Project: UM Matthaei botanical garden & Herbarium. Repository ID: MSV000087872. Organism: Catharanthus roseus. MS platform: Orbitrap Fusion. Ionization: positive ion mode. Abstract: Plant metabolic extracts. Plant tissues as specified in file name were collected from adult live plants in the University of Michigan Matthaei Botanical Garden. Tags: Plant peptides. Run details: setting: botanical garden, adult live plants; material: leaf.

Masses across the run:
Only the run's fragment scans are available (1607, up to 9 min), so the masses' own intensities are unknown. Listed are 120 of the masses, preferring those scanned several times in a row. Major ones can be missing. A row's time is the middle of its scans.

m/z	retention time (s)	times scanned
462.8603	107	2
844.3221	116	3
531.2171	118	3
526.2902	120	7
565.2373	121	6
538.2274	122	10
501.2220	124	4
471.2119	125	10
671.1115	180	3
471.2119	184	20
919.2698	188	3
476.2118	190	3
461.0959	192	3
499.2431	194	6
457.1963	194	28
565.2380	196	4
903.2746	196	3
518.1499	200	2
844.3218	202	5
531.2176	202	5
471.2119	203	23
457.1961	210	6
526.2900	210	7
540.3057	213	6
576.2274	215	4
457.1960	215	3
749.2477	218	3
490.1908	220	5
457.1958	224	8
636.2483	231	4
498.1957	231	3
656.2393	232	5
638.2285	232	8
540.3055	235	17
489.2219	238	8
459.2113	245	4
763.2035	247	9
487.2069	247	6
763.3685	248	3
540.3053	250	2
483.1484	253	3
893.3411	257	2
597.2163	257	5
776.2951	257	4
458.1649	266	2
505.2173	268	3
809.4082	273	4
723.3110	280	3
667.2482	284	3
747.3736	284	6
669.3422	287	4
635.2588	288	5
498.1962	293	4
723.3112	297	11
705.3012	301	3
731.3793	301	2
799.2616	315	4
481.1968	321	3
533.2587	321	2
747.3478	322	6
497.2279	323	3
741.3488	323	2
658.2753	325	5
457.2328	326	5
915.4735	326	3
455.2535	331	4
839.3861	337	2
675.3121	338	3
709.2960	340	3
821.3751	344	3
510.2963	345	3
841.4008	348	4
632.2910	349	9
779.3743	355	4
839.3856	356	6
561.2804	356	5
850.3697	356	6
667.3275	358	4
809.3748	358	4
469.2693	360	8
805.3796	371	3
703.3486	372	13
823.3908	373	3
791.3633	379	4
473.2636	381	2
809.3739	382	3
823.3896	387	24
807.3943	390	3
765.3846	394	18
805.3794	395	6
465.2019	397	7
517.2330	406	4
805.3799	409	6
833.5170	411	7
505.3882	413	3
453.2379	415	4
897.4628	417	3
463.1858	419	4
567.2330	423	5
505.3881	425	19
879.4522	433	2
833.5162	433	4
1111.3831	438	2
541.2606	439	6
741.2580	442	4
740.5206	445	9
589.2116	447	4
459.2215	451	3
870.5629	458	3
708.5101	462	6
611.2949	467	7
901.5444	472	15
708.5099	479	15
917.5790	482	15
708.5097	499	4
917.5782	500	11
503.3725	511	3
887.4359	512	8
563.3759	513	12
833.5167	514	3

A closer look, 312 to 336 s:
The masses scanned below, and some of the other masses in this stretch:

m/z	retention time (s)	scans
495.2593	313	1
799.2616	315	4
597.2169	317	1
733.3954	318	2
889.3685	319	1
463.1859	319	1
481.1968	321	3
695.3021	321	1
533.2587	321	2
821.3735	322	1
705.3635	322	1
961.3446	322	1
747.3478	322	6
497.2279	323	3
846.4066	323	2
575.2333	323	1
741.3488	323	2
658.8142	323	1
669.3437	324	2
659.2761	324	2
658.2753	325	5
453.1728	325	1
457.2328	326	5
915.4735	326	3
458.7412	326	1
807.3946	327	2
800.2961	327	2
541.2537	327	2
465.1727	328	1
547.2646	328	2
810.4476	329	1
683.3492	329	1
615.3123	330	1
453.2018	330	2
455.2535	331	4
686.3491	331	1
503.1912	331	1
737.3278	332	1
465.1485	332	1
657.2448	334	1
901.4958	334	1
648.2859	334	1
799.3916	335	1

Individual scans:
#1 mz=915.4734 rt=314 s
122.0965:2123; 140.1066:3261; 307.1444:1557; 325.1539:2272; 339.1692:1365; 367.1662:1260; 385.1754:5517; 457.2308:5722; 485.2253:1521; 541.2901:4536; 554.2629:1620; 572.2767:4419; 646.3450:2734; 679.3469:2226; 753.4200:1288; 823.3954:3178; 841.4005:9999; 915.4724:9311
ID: Best ion formula, uncertain: C47H72NaO16+. This ion alone may not settle the call. Estimated probability 0.73.
Assigned peaks:
  915.4724 C47H72NaO16+ (precursor)
  841.4005 C43H62NaO15+ loss of C4H10O
  753.4200 C41H62NaO11+
  679.3469 C37H52NaO10+
  646.3450 C37H51NaO8+•
  457.2308 C19H37O12+
  367.1662 C24H24NaO2+

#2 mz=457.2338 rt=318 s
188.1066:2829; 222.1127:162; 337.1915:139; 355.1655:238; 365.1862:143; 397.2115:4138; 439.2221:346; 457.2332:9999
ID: Likely Vindoline, CCC12C=CCN3CCC4(c5ccc(OC)cc5N(C)C4C(O)(C(=O)OC)C1OC(C)=O)C32 (C25H32N2O6, [M+H]+). Estimated probability 0.79. Likely class: Plumeran-type alkaloids.
Possible structures for C25H32N2O6 [M+H]+ (probability):
  0.79 Vindoline, CCC12C=CCN3CCC4(c5ccc(OC)cc5N(C)C4C(O)(C(=O)OC)C1OC(C)=O)C32
  0.07 CCC12C=CCN3CCC4(c5cc(C)c(OC)cc5NC4C(O)(C(=O)OC)C1OC(C)=O)C32
  0.14 other
Assigned peaks:
  457.2332 C25H33N2O6+ (precursor)
  439.2221 C25H31N2O5+ loss of H2O
  397.2115 C23H29N2O4+ loss of C2H4O2
  355.1655 C20H23N2O4+
  188.1066 C12H14NO+

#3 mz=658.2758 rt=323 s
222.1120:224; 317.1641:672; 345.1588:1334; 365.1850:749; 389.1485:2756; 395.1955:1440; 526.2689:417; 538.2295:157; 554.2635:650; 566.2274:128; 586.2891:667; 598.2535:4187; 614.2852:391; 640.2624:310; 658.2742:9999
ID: Neutral losses: C2H4O2 to 598.2535. Ranked ion formulas (unconfirmed): C36H40N3O9+ 0.19.

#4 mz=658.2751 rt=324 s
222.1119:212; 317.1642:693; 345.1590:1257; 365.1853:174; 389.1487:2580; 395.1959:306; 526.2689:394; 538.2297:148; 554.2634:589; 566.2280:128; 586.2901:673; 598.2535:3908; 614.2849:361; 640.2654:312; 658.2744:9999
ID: Neutral losses: C2H4O2 to 598.2535. Ranked ion formulas (unconfirmed): C36H40N3O9+ 0.15.

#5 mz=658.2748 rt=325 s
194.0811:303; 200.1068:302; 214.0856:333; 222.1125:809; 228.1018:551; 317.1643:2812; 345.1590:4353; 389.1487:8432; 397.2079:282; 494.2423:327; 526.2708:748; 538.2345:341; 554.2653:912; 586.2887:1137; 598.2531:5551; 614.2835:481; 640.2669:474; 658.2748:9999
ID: Neutral losses: C2H4O2 to 598.2531. Ranked ion formulas (unconfirmed): C36H40N3O9+ 0.12.

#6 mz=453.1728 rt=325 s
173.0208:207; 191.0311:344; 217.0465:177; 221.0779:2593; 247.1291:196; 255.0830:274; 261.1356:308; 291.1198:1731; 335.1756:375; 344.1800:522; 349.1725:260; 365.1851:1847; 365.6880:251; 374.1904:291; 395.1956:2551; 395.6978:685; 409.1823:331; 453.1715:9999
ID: Likely formula C20H30O10 ([M+Na]+, ion C20H30NaO10+).

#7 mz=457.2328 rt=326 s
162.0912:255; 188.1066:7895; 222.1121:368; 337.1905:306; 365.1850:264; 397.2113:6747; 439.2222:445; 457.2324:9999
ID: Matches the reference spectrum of Vindoline. Formula C25H32N2O6, ion [M+H]+, structure CCC12C=CCN3CCC4(c5ccc(OC)cc5N(C)C4C(O)(C(=O)OC)C1OC(C)=O)C32. Compound class: Alkaloids and derivatives / Plumeran-type alkaloids.
Assigned peaks:
  457.2324 C25H33N2O6+ (precursor)
  439.2222 C25H31N2O5+ loss of H2O
  397.2113 C23H29N2O4+ loss of C2H4O2
  365.1850 C22H25N2O3+ loss of C3H8O3
  337.1905 C21H25N2O2+
  222.1121 C12H16NO3+
  188.1066 C12H14NO+
  162.0912 C10H12NO+

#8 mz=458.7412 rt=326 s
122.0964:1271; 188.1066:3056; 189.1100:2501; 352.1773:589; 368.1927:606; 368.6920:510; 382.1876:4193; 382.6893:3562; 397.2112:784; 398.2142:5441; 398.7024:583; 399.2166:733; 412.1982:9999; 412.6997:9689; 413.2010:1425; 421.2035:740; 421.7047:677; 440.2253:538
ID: Neutral losses: C2H6O to 412.6997. Low-mass fragments fit 122.0964 C8H12N+.

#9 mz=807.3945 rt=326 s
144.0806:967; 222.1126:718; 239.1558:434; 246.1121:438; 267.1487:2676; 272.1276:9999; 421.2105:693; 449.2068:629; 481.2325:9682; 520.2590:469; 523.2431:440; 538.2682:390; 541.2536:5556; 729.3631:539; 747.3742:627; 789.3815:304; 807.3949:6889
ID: Best ion formula, uncertain: C46H55N4O9+. Estimated probability 0.58.
Assigned peaks:
  807.3949 C46H55N4O9+ (precursor)
  747.3742 C44H51N4O7+ loss of C2H4O2
  729.3631 C44H49N4O6+ loss of C2H6O3
  541.2536 C29H37N2O8+
  520.2590 C33H34N3O3+
  481.2325 C27H33N2O6+
  449.2068 C26H29N2O5+
  272.1276 C16H18NO3+
  267.1487 C17H19N2O+
  246.1121 C14H16NO3+
  239.1558 C16H19N2+
  222.1126 C12H16NO3+
  144.0806 C10H10N+

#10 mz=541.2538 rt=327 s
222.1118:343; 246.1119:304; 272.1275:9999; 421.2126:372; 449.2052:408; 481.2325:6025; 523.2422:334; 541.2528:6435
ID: Tentatively CCC12C=CCN3CCC4(c5cc(C=CC(=O)OC)c(OC)cc5N(C)C4C(O)(C(=O)OC)C1OC(C)=O)C32 or a related isomer (C29H36N2O8, [M+H]+). Estimated probability 0.51.
Possible structures for C29H36N2O8 [M+H]+ (probability):
  0.24 CCC12C=CCN3CCC4(c5cc(C=CC(=O)OC)c(OC)cc5N(C)C4C(O)(C(=O)OC)C1OC(C)=O)C32
  0.12 C=C(C(=O)OC)c1cc2c(cc1OC)N(C)C1C(O)(C(=O)OC)C(OC(C)=O)C3(CC)C=CCN4CCC21C43
  0.64 other
Assigned peaks:
  541.2528 C29H37N2O8+ (precursor)
  481.2325 C27H33N2O6+ loss of C2H4O2
  272.1275 C16H18NO3+

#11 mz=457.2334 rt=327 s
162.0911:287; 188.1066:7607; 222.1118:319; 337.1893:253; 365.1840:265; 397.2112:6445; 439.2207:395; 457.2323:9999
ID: Neutral formula C25H32N2O6 ([M+H]+); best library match Vindoline, SMILES C(C)(=O)OC1C2(CC)C=CCN3CCC4(c5ccc(OC)cc5N(C)C4C1(O)C(=O)OC)C32. Class: Alkaloids and derivatives > Plumeran-type alkaloids.
Assigned peaks:
  457.2323 C25H33N2O6+ (precursor)
  397.2112 C23H29N2O4+ loss of C2H4O2
  222.1118 C12H16NO3+
  188.1066 C12H14NO+
  162.0911 C10H12NO+

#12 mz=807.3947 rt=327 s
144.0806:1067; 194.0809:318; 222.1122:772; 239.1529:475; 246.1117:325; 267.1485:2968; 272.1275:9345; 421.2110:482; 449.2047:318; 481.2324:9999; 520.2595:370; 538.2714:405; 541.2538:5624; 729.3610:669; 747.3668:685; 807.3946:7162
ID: Best ion formula, uncertain: C46H55N4O9+. Estimated probability 0.58.
Assigned peaks:
  807.3946 C46H55N4O9+ (precursor)
  747.3668 C45H51N2O8+ loss of CH4N2O
  541.2538 C29H37N2O8+
  538.2714 C33H36N3O4+
  481.2324 C27H33N2O6+
  421.2110 C25H29N2O4+
  272.1275 C16H18NO3+
  267.1485 C17H19N2O+
  222.1122 C12H16NO3+
  144.0806 C10H10N+

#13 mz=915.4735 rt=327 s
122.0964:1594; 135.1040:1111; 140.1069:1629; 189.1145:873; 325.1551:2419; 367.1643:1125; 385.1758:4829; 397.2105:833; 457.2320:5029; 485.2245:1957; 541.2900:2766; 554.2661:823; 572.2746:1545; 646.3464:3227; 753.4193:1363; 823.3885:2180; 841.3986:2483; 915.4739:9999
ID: Best ion formula, uncertain: C45H72NO18+. What was isolated is the M+1 isotope of that ion. Estimated probability 0.71.

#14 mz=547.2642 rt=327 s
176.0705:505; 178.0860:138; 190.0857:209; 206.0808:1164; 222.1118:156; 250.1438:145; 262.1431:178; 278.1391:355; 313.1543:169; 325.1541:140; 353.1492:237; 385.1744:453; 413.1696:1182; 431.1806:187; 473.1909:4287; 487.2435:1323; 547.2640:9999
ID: Neutral losses: C2H4O2 to 487.2435. Ranked ion formulas (unconfirmed): C28H39N2O9+ 0.41.

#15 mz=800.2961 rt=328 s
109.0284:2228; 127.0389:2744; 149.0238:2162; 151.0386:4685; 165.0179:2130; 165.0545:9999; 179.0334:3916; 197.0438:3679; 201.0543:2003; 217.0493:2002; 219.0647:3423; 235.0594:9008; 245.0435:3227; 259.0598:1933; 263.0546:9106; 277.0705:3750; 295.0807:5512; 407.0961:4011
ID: Likely formula C36H46O19 ([M+NH4]+, ion C36H50NO19+). Estimated probability 0.98.
Assigned peaks:
  407.0961 C19H19O10+
  295.0807 C14H15O7+
  277.0705 C14H13O6+
  263.0546 C13H11O6+
  259.0598 C14H11O5+
  245.0435 C13H9O5+
  235.0594 C12H11O5+
  219.0647 C12H11O4+
  217.0493 C12H9O4+
  201.0543 C12H9O3+
  197.0438 C9H9O5+
  179.0334 C9H7O4+
  165.0545 C9H9O3+
  165.0179 C8H5O4+
  151.0386 C8H7O3+
  149.0238 C8H5O3+
  127.0389 C6H7O3+
  109.0284 C6H5O2+

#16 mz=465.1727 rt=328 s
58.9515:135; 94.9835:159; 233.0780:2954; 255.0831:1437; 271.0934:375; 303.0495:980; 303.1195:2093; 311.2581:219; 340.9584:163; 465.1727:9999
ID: Likely formula C21H30O10 ([M+Na]+, ion C21H30NaO10+). Estimated probability 0.95. Likely class: Prenol lipids.
Assigned peaks:
  465.1727 C21H30NaO10+ (precursor)
  303.1195 C15H20NaO5+
  271.0934 C14H16NaO4+
  255.0831 C10H16NaO6+
  233.0780 C11H14NaO4+

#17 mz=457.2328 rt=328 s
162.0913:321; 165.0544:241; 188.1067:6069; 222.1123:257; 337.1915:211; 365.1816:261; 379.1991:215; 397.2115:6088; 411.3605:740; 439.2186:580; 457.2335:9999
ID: Likely Vindoline, CCC12C=CCN3CCC4(c5ccc(OC)cc5N(C)C4C(O)(C(=O)OC)C1OC(C)=O)C32 (C25H32N2O6, [M+H]+). Estimated probability 0.79. Likely class: Plumeran-type alkaloids.
Possible structures for C25H32N2O6 [M+H]+ (probability):
  0.79 Vindoline, CCC12C=CCN3CCC4(c5ccc(OC)cc5N(C)C4C(O)(C(=O)OC)C1OC(C)=O)C32
  0.07 CCC12C=CCN3CCC4(c5cc(C)c(OC)cc5NC4C(O)(C(=O)OC)C1OC(C)=O)C32
  0.14 other
Assigned peaks:
  457.2335 C25H33N2O6+ (precursor)
  397.2115 C23H29N2O4+ loss of C2H4O2
  222.1123 C12H16NO3+
  188.1067 C12H14NO+
  162.0913 C10H12NO+

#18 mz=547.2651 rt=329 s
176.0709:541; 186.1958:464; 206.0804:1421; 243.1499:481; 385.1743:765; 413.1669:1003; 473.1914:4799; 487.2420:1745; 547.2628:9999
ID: Ranked ion formulas (unconfirmed): C28H39N2O9+ 0.34.

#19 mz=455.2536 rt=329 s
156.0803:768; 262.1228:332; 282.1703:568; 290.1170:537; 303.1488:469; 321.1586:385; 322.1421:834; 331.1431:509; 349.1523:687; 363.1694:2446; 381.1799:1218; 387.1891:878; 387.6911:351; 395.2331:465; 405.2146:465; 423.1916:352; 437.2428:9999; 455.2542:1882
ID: Likely formula C26H34N2O5 ([M+H]+, ion C26H35N2O5+). Estimated probability 0.94.
Assigned peaks:
  455.2542 C26H35N2O5+ (precursor)
  437.2428 C26H33N2O4+ loss of H2O
  395.2331 C24H31N2O3+ loss of C2H4O2
  381.1799 C22H25N2O4+ loss of C4H10O
  282.1703 C15H24NO4+
  156.0803 C11H10N+

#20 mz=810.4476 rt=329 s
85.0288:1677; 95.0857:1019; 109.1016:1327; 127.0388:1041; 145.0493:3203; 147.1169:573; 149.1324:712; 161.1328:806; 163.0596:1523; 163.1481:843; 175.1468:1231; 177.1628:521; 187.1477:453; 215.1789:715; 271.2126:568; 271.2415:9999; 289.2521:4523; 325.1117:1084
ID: Tentatively Lyciumoside II, C=CC(C)(CCC=C(C)CCC=C(C)CCC=C(C)COC1OC(CO)C(O)C(O)C1OC1OC(CO)C(O)C(O)C1O)OC1OC(CO)C(O)C(O)C1O or a related isomer (C38H64O17, [M+NH4]+). Estimated probability 0.67. Likely class: Prenol lipids.
Assigned peaks:
  325.1117 C12H21O10+
  289.2521 C20H33O+
  271.2415 C20H31+
  215.1789 C16H23+
  187.1477 C14H19+
  163.1481 C12H19+
  163.0596 C6H11O5+
  161.1328 C12H17+
  149.1324 C11H17+
  147.1169 C11H15+
  145.0493 C6H9O4+
  127.0388 C6H7O3+
  109.1016 C8H13+
  95.0857 C7H11+
  85.0288 C4H5O2+

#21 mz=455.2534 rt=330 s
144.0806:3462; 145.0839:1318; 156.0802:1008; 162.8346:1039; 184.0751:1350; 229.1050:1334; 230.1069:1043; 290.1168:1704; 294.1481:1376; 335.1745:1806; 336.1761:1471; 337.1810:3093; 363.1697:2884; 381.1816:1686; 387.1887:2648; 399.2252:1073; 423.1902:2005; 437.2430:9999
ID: Best ion formula, uncertain: C26H35N2O5+. Estimated probability 0.60.
Possible structures for C26H34N2O5 [M+H]+ (probability):
  0.20 CCOC(=O)C1(C(=O)OCC)COC23c4[nH]c5ccccc5c4CCN2CCCC3(CC)C1
  0.80 other
Assigned peaks:
  437.2430 C26H33N2O4+ loss of H2O
  381.1816 C22H25N2O4+ loss of C4H10O
  337.1810 C22H25O3+
  336.1761 C25H22N+
  335.1745 C21H23N2O2+
  294.1481 C19H20NO2+
  184.0751 C12H10NO+
  156.0802 C11H10N+
  144.0806 C10H10N+

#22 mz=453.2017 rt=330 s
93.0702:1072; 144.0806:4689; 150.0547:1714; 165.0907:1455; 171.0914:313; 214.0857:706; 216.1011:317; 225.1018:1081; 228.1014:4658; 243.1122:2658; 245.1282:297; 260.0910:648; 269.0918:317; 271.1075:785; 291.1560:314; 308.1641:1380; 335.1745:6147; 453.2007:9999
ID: Likely formula C25H28N2O6 ([M+H]+, ion C25H29N2O6+). Estimated probability 0.84.
Assigned peaks:
  453.2007 C25H29N2O6+ (precursor)
  335.1745 C21H23N2O2+
  308.1641 C20H22NO2+
  271.1075 C15H15N2O3+
  269.0918 C15H13N2O3+
  260.0910 C14H14NO4+
  245.1282 C14H17N2O2+
  243.1122 C14H15N2O2+
  228.1014 C14H14NO2+
  225.1018 C14H13N2O+
  216.1011 C13H14NO2+
  214.0857 C13H12NO2+
  171.0914 C11H11N2+
  165.0907 C10H13O2+
  150.0547 C8H8NO2+
  144.0806 C10H10N+
  93.0702 C7H9+

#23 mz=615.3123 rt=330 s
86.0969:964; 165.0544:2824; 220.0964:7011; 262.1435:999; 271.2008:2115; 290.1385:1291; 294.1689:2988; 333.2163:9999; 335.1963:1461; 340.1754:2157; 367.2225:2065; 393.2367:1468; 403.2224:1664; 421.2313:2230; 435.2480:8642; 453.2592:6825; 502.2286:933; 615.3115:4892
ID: Neutral losses: C6H10O5 to 453.2592, C6H12O6 to 435.2480. Low-mass fragments fit 86.0969 C5H12N+. Ranked ion formulas (unconfirmed): C29H47N2O12+ 0.11.

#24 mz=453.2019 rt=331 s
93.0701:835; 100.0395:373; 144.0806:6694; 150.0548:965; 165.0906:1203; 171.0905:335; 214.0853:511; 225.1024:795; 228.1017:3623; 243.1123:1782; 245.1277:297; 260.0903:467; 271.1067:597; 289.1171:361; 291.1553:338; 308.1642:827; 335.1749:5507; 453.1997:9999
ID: Likely formula C25H28N2O6 ([M+H]+, ion C25H29N2O6+). Estimated probability 0.84.
Assigned peaks:
  453.1997 C25H29N2O6+ (precursor)
  335.1749 C21H23N2O2+
  308.1642 C20H22NO2+
  289.1171 C15H17N2O4+
  271.1067 C15H15N2O3+
  245.1277 C14H17N2O2+
  243.1123 C14H15N2O2+
  228.1017 C14H14NO2+
  225.1024 C14H13N2O+
  214.0853 C13H12NO2+
  165.0906 C10H13O2+
  150.0548 C8H8NO2+
  144.0806 C10H10N+
  100.0395 C4H6NO2+
  93.0701 C7H9+

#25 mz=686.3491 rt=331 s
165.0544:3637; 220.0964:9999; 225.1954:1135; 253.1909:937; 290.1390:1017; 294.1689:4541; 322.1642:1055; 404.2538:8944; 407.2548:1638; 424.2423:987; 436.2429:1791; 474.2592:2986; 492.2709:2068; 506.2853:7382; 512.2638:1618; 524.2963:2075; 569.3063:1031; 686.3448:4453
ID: Neutral losses: C6H10O5 to 524.2963, C6H12O6 to 506.2853.

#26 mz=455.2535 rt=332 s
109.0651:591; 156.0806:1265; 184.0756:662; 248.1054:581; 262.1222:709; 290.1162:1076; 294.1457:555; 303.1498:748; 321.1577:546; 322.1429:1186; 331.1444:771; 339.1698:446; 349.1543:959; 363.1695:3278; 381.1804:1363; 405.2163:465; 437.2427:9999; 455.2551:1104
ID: Likely formula C26H34N2O5 ([M+H]+, ion C26H35N2O5+). Estimated probability 0.95.
Assigned peaks:
  455.2551 C26H35N2O5+ (precursor)
  437.2427 C26H33N2O4+ loss of H2O
  405.2163 C25H29N2O3+
  381.1804 C22H25N2O4+ loss of C4H10O
  339.1698 C20H23N2O3+
  322.1429 C20H20NO3+
  290.1162 C16H18O5+•
  262.1222 C18H16NO+
  184.0756 C12H10NO+
  156.0806 C11H10N+
  109.0651 C7H9O+

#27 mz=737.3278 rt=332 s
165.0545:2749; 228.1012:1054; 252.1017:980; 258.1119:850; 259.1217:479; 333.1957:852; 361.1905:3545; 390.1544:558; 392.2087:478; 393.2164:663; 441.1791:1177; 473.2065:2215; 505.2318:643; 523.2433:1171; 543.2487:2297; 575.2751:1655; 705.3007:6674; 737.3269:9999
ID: Neutral losses: CH4O to 705.3007, C6H10O5 to 575.2751. Ranked ion formulas (unconfirmed): C39H49N2O12+ 0.08.

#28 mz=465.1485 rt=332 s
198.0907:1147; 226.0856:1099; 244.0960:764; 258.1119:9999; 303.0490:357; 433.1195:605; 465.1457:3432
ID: Ranked ion formulas (unconfirmed): C25H25N2O5S+ 0.12.

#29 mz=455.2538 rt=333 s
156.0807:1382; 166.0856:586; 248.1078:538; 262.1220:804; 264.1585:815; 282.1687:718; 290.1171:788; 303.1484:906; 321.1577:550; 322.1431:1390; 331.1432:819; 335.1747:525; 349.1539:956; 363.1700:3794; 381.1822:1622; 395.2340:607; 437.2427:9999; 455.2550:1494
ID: Likely formula C26H34N2O5 ([M+H]+, ion C26H35N2O5+). Estimated probability 0.95.
Assigned peaks:
  455.2550 C26H35N2O5+ (precursor)
  437.2427 C26H33N2O4+ loss of H2O
  395.2340 C24H31N2O3+ loss of C2H4O2
  381.1822 C22H25N2O4+ loss of C4H10O
  335.1747 C21H23N2O2+
  322.1431 C20H20NO3+
  264.1585 C15H22NO3+
  262.1220 C18H16NO+
  248.1078 C17H14NO+
  166.0856 C9H12NO2+
  156.0807 C11H10N+

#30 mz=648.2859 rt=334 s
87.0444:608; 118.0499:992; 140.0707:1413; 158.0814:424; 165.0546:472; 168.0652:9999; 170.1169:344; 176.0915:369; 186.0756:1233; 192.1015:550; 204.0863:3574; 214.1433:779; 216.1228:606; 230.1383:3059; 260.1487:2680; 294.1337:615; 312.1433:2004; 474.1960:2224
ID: Ranked ion formulas (unconfirmed): C29H46NO15+ 0.80. Top candidate: [M+NH4]+ of C29H42O15. Assuming C29H46NO15+: assigned product ions: 474.1960 C21H32NO11+, 312.1433 C15H22NO6+, 294.1337 C15H20NO5+, 260.1487 C12H22NO5+, 230.1383 C11H20NO4+, 216.1228 C10H18NO4+, 214.1433 C11H20NO3+, 204.0863 C8H14NO5+, 192.1015 C11H14NO2+, 186.0756 C8H12NO4+, 168.0652 C8H10NO3+, 165.0546 C9H9O3+, 158.0814 C7H12NO3+, 87.0444 C4H7O2+.

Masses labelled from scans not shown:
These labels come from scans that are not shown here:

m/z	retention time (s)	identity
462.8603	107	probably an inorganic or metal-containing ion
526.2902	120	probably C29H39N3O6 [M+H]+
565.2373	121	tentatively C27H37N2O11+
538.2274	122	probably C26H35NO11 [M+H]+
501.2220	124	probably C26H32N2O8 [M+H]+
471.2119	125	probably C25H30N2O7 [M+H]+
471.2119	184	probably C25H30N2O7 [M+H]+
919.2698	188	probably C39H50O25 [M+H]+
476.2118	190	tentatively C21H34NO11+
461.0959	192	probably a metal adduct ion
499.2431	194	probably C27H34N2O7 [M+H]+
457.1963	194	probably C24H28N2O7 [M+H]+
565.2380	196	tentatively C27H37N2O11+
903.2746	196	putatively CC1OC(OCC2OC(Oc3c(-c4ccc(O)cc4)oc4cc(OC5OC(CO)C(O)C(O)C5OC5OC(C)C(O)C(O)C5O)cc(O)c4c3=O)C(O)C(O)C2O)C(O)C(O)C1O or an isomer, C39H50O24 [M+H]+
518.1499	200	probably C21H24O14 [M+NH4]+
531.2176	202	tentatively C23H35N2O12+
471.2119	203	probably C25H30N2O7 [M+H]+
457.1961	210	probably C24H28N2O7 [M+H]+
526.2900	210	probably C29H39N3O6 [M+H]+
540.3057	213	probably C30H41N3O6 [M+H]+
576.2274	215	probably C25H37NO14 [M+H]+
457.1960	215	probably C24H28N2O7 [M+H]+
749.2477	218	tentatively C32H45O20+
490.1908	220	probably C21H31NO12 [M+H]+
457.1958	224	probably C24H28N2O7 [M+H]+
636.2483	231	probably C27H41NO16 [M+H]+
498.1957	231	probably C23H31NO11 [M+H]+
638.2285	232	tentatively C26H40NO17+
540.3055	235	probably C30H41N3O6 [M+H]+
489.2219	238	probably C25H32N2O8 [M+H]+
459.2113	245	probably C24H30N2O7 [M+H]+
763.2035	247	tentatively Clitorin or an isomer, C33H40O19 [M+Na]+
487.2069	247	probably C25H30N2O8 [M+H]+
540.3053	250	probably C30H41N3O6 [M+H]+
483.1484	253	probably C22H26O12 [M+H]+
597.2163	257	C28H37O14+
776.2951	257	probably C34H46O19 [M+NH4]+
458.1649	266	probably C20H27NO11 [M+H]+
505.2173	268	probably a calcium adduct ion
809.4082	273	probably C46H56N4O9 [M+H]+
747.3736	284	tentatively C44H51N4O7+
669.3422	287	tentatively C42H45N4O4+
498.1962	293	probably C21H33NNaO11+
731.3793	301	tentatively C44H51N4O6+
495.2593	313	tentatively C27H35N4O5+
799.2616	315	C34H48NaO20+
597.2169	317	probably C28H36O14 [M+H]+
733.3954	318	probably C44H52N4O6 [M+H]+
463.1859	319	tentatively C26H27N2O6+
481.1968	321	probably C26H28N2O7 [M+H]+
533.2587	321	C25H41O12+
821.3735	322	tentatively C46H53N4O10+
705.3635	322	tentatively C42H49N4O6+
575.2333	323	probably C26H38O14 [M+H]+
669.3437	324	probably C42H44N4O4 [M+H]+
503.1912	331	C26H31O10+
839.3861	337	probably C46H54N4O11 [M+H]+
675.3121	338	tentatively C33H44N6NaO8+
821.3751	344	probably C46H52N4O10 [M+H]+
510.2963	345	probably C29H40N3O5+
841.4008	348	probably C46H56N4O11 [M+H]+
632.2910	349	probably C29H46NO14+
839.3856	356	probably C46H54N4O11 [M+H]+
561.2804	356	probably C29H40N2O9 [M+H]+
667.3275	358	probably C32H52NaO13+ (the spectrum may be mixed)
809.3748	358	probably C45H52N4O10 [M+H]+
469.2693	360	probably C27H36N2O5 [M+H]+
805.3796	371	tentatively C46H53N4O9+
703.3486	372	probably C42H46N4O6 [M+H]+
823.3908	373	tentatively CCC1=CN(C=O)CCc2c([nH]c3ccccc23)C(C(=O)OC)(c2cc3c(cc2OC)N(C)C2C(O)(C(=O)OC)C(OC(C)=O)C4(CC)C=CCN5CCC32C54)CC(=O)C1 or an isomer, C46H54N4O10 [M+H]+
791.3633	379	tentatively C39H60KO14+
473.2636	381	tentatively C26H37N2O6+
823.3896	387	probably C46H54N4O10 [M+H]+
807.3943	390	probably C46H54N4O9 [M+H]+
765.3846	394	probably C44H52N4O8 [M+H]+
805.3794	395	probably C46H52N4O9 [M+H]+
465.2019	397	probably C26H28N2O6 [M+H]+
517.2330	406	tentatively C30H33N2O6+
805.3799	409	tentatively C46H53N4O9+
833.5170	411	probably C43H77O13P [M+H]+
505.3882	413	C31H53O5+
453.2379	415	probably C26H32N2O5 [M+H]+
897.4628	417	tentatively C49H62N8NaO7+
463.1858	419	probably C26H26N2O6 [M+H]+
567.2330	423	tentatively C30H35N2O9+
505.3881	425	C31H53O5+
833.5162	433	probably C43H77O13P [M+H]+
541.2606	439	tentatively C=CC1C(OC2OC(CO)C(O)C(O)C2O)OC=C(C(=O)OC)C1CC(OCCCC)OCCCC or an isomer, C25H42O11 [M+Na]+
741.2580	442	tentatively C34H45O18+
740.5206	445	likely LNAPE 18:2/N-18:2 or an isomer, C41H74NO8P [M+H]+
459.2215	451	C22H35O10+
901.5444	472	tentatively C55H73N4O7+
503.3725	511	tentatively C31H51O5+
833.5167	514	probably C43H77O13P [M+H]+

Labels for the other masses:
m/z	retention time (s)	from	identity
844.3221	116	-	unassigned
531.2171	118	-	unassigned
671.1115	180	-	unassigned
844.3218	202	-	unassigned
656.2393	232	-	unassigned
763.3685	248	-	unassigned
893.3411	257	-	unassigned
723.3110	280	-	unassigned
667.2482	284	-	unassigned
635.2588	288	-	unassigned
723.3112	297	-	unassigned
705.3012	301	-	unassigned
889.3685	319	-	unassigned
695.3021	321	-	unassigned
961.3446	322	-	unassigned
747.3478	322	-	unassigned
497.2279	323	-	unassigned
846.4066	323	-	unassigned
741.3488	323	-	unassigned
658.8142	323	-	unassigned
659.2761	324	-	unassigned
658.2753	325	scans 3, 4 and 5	unassigned
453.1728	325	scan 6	probably C20H30O10 [M+Na]+
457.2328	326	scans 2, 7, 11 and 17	likely Vindoline, C25H32N2O6 [M+H]+
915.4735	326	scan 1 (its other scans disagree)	tentatively C47H72NaO16+
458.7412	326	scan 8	unassigned
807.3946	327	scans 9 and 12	tentatively C46H55N4O9+
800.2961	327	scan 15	probably C36H46O19 [M+NH4]+
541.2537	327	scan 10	tentatively CCC12C=CCN3CCC4(c5cc(C=CC(=O)OC)c(OC)cc5N(C)C4C(O)(C(=O)OC)C1OC(C)=O)C32 or an isomer, C29H36N2O8 [M+H]+
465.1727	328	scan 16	probably C21H30O10 [M+Na]+
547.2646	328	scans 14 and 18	unassigned
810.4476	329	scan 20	tentatively Lyciumoside II or an isomer, C38H64O17 [M+NH4]+
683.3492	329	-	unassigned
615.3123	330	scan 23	unassigned
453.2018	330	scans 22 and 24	probably C25H28N2O6 [M+H]+
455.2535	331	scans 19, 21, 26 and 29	probably C26H34N2O5 [M+H]+
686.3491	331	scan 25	unassigned
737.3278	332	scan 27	unassigned
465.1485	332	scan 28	unassigned
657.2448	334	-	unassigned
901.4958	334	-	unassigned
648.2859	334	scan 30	unassigned
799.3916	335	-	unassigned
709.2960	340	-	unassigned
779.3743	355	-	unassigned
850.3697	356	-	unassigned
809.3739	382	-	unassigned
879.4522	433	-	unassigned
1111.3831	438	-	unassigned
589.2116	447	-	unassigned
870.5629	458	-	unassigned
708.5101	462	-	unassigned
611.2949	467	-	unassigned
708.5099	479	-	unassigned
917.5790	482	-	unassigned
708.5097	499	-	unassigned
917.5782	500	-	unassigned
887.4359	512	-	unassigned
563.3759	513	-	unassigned